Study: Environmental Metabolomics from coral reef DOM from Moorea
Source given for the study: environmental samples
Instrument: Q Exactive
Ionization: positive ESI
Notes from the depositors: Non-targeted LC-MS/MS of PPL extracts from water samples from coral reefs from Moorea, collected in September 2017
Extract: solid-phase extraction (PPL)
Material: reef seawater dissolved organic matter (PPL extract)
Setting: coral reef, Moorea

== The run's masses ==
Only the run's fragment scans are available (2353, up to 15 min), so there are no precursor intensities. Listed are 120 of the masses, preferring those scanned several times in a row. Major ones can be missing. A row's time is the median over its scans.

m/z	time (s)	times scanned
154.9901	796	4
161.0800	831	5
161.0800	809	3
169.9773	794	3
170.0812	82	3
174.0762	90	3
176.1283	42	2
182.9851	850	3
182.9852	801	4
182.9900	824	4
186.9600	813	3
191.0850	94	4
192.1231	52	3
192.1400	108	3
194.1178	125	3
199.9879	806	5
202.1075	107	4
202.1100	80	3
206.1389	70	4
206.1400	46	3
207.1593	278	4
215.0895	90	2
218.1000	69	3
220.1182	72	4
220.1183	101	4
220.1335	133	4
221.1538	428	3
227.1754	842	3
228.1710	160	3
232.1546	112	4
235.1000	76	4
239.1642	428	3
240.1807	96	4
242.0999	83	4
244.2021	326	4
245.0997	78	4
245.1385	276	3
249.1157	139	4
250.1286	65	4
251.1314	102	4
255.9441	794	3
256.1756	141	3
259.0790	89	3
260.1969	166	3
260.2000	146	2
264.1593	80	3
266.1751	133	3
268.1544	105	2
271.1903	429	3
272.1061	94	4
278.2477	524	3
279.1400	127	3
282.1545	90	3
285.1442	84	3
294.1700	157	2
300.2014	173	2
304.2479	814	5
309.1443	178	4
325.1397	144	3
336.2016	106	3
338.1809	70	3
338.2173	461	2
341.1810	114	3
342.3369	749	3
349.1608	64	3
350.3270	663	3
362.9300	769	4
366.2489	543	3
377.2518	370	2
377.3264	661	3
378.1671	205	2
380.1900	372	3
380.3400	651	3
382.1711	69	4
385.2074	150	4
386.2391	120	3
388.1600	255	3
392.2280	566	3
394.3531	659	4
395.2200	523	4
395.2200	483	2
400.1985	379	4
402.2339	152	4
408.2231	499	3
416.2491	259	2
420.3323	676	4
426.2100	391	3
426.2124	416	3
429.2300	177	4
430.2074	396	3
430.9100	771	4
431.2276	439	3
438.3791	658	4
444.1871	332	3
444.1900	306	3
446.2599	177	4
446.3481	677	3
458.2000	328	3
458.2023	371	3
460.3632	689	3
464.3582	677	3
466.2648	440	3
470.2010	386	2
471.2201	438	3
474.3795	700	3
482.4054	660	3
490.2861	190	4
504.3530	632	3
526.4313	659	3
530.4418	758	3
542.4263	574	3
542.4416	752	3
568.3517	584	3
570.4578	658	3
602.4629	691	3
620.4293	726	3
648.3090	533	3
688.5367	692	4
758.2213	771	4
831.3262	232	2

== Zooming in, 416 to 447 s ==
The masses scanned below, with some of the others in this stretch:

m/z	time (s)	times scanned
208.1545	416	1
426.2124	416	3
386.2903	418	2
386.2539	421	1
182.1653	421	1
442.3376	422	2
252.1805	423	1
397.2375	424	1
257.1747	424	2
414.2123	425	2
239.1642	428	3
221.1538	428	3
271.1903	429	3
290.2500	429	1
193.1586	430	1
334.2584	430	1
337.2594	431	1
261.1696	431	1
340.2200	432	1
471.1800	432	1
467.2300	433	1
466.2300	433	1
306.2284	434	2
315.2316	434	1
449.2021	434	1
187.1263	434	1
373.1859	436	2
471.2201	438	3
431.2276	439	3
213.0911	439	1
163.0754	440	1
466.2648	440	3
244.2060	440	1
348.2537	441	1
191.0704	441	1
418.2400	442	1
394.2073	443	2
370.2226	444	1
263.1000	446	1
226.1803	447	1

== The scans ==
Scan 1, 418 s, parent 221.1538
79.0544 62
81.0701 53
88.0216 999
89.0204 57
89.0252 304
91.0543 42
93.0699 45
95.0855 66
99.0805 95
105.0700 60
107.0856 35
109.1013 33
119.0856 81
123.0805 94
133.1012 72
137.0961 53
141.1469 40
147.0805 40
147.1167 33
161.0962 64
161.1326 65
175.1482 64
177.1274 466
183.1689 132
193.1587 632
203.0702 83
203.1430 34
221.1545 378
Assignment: The ion is C14H21O2+.

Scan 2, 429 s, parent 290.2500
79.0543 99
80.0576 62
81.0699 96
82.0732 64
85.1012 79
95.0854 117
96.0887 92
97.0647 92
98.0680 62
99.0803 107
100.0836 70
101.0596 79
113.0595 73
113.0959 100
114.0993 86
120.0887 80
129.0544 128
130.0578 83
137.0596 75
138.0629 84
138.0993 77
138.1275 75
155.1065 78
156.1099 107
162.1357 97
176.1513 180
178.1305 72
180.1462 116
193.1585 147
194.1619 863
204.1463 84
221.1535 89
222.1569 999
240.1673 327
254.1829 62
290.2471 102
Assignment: Low-mass fragments fit 85.1012 C6H13+, 81.0699 C6H9+, 79.0543 C6H7+.

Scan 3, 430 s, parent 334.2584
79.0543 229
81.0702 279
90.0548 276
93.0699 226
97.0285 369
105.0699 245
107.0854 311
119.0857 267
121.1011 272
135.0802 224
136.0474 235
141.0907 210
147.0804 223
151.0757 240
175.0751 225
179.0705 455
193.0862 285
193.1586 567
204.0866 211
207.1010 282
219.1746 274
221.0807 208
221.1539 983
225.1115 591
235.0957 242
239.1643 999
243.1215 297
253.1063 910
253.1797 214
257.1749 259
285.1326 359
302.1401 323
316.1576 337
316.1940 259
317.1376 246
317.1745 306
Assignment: The ion is C17H36NO5+. This scan alone may not settle the call. Confidence 0.95.
Fragment ions:
- 79.0543 = C6H7+
- 81.0702 = C6H9+
- 93.0699 = C7H9+
- 97.0285 = C5H5O2+
- 105.0699 = C8H9+
- 107.0854 = C8H11+
- 119.0857 = C9H11+
- 121.1011 = C9H13+
- 135.0802 = C9H11O+
- 141.0907 = C8H13O2+
- 147.0804 = C10H11O+
- 151.0757 = C9H11O2+
- 219.1746 = C15H23O+
- 221.1539 = C14H21O2+
- 239.1643 = C14H23O3+
- 253.1797 = C15H25O3+
- 257.1749 = C14H25O4+

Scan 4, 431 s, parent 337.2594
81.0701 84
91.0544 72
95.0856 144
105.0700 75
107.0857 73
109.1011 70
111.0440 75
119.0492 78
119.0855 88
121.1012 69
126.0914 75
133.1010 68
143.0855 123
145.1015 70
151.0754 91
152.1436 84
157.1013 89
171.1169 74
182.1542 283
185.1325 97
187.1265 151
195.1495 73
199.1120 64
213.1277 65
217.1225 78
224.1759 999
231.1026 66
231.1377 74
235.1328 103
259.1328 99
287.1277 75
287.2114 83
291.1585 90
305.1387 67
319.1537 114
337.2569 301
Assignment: Low-mass fragments fit 152.1436 C10H18N+, 133.1010 C10H13+, 126.0914 C7H12NO+, 121.1012 C9H13+, 119.0855 C9H11+, 111.0440 C6H7O2+, 109.1011 C8H13+, 107.0857 C8H11+, 105.0700 C8H9+, 95.0856 C7H11+, 91.0544 C7H7+, 81.0701 C6H9+.

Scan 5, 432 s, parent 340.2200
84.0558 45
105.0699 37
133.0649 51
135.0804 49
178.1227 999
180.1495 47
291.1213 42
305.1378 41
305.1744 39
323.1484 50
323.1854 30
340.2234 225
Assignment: Best ion formula, uncertain: C19H31O5+. What was isolated is the M+1 isotope of that ion.

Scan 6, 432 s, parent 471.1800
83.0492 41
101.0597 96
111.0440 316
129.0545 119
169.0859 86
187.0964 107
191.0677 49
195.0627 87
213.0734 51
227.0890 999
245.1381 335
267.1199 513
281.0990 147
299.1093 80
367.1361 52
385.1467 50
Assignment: Low-mass fragments fit 129.0545 C6H9O3+, 111.0440 C6H7O2+, 101.0597 C5H9O2+. Tentative formulas, best first: C24H32NaO6S+, score 0.10.

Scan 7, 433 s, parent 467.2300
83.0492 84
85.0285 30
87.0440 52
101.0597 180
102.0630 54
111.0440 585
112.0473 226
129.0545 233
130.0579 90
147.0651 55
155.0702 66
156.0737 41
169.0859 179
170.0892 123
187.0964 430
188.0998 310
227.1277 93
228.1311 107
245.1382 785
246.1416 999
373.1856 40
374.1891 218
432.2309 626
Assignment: Low-mass fragments fit 155.0702 C8H11O3+, 147.0651 C6H11O4+, 129.0545 C6H9O3+, 111.0440 C6H7O2+, 101.0597 C5H9O2+, 87.0440 C4H7O2+, 83.0492 C5H7O+.

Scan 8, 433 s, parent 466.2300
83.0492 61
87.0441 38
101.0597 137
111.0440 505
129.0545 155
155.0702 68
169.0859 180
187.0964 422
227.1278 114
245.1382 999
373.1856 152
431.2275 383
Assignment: Best ion formula, uncertain: C20H36NO11+. Confidence 0.68.
Fragment ions:
- 83.0492 = C5H7O+
- 101.0597 = C5H9O2+
- 111.0440 = C6H7O2+
- 129.0545 = C6H9O3+
- 155.0702 = C8H11O3+
- 169.0859 = C9H13O3+
- 187.0964 = C9H15O4+
- 227.1278 = C12H19O4+
- 245.1382 = C12H21O5+
- 373.1856 = C18H29O8+ (loss of C2H7NO3)
Chance of each structure for C20H32O11 [M+NH4]+:
- CC(O)CC(=O)OC(C)CC(=O)OC(C)CC(=O)OC(C)CC(=O)OC(C)CC(=O)O (36%)
- other (64%)

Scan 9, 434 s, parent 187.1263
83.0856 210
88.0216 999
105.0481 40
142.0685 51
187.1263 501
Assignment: [M+H]+ of C9H18N2S, probably 3-cyclohexyl-1,1-dimethylthiourea, CN(C)C(=S)NC1CCCCC1. Confidence 0.76.
Fragment ions:
- 83.0856 = C6H11+ from *C1CCCCC1
- 88.0216 = C3H6NS+ (loss of C6H13N)
- 105.0481 = C3H9N2S+ (loss of C6H10)
- 142.0685 = C7H12NS+ (loss of C2H7N)
- 187.1263 = precursor
Chance of each structure for C9H18N2S [M+H]+:
- 3-cyclohexyl-1,1-dimethylthiourea, CN(C)C(=S)NC1CCCCC1 (76%)
- other (24%)

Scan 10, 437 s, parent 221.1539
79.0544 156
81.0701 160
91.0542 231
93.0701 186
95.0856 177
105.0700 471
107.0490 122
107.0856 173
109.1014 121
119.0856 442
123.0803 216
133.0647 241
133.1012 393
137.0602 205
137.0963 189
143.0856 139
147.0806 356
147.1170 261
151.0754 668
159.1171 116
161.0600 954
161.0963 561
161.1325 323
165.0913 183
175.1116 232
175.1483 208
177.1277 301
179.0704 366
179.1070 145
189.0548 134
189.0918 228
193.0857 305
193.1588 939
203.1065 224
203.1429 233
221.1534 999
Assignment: The ion is C14H21O2+. Confidence 1.00.
Fragment ions:
- 79.0544 = C6H7+
- 81.0701 = C6H9+
- 91.0542 = C7H7+
- 93.0701 = C7H9+
- 95.0856 = C7H11+
- 105.0700 = C8H9+
- 107.0490 = C7H7O+
- 107.0856 = C8H11+
- 109.1014 = C8H13+
- 119.0856 = C9H11+
- 123.0803 = C8H11O+ (loss of C6H10O)
- 133.0647 = C9H9O+ (loss of C5H12O)
- 133.1012 = C10H13+ (loss of C4H8O2)
- 137.0602 = C8H9O2+ (loss of C6H12)
- 137.0963 = C9H13O+ (loss of C5H8O)
- 143.0856 = C11H11+
- 147.0806 = C10H11O+ (loss of C4H10O)
- 147.1170 = C11H15+ (loss of C3H6O2)
- 151.0754 = C9H11O2+ (loss of C5H10)
- 159.1171 = C12H15+ (loss of C2H6O2)
- 161.0963 = C11H13O+ (loss of C3H8O)
- 161.1325 = C12H17+ (loss of C2H4O2)
- 165.0913 = C10H13O2+ (loss of C4H8)
- 175.1116 = C12H15O+ (loss of C2H6O)
- 175.1483 = C13H19+ (loss of CH2O2)
- 177.1277 = C12H17O+ (loss of C2H4O)
- 179.1070 = C11H15O2+ (loss of C3H6)
- 193.1588 = C13H21O+ (loss of CO)
- 203.1429 = C14H19O+ (loss of H2O)
- 221.1534 = precursor

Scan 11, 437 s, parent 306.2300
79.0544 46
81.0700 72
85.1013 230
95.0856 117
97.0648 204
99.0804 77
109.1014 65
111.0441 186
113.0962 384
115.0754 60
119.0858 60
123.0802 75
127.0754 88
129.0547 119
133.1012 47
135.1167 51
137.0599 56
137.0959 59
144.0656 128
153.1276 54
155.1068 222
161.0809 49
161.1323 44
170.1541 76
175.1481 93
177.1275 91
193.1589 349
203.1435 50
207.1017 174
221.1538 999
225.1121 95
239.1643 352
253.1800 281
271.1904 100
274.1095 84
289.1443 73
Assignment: Low-mass fragments fit 170.1541 C10H20NO+, 113.0962 C7H13O+, 99.0804 C6H11O+, 97.0648 C6H9O+, 95.0856 C7H11+, 85.1013 C6H13+, 81.0700 C6H9+.

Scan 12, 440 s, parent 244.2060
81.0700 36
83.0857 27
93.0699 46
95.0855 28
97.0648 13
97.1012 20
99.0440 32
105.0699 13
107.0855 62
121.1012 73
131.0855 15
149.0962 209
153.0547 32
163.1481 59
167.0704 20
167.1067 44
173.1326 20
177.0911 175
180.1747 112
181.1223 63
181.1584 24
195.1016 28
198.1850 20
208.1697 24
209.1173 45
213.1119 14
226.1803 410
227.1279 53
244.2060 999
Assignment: Low-mass fragments fit 163.1481 C12H19+, 121.1012 C9H13+, 107.0855 C8H11+, 95.0855 C7H11+, 93.0699 C7H9+, 83.0857 C6H11+, 81.0700 C6H9+.

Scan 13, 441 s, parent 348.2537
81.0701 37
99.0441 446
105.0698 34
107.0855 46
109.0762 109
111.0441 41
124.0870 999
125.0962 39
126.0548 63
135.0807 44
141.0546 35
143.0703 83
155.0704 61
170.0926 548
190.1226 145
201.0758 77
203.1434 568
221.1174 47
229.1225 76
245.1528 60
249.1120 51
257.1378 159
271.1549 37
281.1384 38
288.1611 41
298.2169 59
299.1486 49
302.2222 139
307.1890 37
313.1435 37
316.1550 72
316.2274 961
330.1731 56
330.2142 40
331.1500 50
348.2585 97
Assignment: Best ion formula, uncertain: C21H34NO3+. Confidence 0.82.
Fragment ions:
- 99.0441 = C5H7O2+
- 107.0855 = C8H11+
- 111.0441 = C6H7O2+
- 126.0548 = C6H8NO2+
- 135.0807 = C9H11O+
- 143.0703 = C7H11O3+
- 155.0704 = C8H11O3+
- 190.1226 = C12H16NO+
- 203.1434 = C14H19O+
- 221.1174 = C13H17O3+
- 245.1528 = C16H21O2+
- 298.2169 = C20H28NO+
- 316.2274 = C20H30NO2+ (loss of CH4O)

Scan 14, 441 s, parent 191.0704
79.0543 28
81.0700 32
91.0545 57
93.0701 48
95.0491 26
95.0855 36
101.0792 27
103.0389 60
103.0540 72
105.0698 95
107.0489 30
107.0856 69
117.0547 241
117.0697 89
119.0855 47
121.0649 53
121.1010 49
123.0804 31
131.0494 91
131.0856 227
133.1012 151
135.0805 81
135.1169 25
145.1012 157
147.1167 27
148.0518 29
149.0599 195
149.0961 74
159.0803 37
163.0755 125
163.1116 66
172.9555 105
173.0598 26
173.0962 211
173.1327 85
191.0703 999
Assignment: The ion is C11H11O3+. Confidence 1.00.
Fragment ions:
- 79.0543 = C6H7+
- 91.0545 = C7H7+
- 93.0701 = C7H9+ (loss of C4H2O3)
- 95.0491 = C6H7O+ (loss of C5H4O2)
- 103.0389 = C4H7O3+ (loss of C7H4)
- 103.0540 = C8H7+ (loss of C3H4O3)
- 105.0698 = C8H9+ (loss of C3H2O3)
- 107.0489 = C7H7O+ (loss of C4H4O2)
- 107.0856 = C8H11+ (loss of C3O3)
- 117.0697 = C9H9+ (loss of C2H2O3)
- 119.0855 = C9H11+ (loss of C2O3)
- 121.0649 = C8H9O+ (loss of C3H2O2)
- 131.0494 = C9H7O+ (loss of C2H4O2)
- 135.0805 = C9H11O+ (loss of C2O2)
- 148.0518 = C9H8O2+•
- 149.0599 = C9H9O2+ (loss of C2H2O)
- 163.0755 = C10H11O2+ (loss of CO)
- 173.0598 = C11H9O2+ (loss of H2O)
- 191.0703 = precursor

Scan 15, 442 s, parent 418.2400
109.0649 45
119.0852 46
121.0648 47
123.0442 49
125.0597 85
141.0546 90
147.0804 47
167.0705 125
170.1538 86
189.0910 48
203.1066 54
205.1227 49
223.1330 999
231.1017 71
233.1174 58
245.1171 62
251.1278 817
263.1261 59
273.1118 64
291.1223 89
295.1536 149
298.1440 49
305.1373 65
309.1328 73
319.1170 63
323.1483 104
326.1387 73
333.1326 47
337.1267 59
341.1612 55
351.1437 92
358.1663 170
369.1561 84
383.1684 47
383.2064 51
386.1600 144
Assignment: Low-mass fragments fit 170.1538 C10H20NO+, 167.0705 C9H11O3+, 141.0546 C7H9O3+, 125.0597 C7H9O2+.

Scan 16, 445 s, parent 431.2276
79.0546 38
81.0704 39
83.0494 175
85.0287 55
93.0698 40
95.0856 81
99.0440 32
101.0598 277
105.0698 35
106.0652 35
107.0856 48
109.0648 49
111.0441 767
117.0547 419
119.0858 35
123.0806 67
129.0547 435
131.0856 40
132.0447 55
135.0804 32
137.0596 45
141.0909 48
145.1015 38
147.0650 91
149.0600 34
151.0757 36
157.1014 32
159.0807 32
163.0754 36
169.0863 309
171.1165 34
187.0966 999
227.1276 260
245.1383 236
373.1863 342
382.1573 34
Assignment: Likely formula C21H34O9 ([M+H]+, ion C21H35O9+). Confidence 0.82.
Fragment ions:
- 83.0494 = C5H7O+
- 85.0287 = C4H5O2+
- 95.0856 = C7H11+
- 101.0598 = C5H9O2+
- 107.0856 = C8H11+
- 109.0648 = C7H9O+
- 111.0441 = C6H7O2+
- 117.0547 = C5H9O3+
- 123.0806 = C8H11O+
- 129.0547 = C6H9O3+
- 131.0856 = C10H11+
- 137.0596 = C8H9O2+
- 141.0909 = C8H13O2+
- 147.0650 = C6H11O4+
- 169.0863 = C9H13O3+
- 187.0966 = C9H15O4+
- 227.1276 = C12H19O4+
- 245.1383 = C12H21O5+
- 373.1863 = C18H29O8+ (loss of C3H6O)

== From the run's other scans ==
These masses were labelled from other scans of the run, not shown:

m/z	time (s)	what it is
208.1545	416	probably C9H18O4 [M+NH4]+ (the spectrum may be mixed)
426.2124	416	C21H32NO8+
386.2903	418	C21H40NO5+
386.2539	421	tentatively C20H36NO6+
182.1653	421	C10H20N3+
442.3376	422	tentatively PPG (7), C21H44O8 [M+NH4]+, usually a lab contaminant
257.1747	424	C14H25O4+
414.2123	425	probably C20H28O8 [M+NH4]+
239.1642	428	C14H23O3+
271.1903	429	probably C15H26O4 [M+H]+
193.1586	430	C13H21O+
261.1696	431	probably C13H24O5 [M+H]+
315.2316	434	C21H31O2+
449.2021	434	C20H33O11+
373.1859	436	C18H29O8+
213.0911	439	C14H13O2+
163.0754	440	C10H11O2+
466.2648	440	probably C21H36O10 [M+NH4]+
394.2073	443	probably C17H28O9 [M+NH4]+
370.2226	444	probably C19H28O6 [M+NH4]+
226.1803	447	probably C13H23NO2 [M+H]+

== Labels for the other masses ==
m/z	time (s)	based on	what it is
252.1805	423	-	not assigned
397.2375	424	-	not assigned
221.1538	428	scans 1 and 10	probably C14H21O2+
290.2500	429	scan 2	not assigned
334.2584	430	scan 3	probably C17H36NO5+
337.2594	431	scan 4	not assigned
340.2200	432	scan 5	perhaps an isotope peak of C19H31O5+
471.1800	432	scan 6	not assigned
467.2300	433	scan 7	not assigned
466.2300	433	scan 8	tentatively C20H36NO11+
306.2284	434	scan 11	not assigned
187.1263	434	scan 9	likely 3-cyclohexyl-1,1-dimethylthiourea, C9H18N2S [M+H]+
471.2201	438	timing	probably [M+Na]+ of the molecule that gives 466.2648 (C21H36O10)
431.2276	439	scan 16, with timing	probably [M+H-H2O]+ of the molecule that gives 466.2648 (C21H36O10)
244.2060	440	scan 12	not assigned
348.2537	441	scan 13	tentatively C21H34NO3+
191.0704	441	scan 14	C11H11O3+
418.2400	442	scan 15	not assigned
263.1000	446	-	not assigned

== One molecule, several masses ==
- At 440 s, 3 masses probably come from one molecule, C21H36O10: 466.2648 [M+NH4]+, 471.2201 [M+Na]+ and 431.2276 [M+H-H2O]+.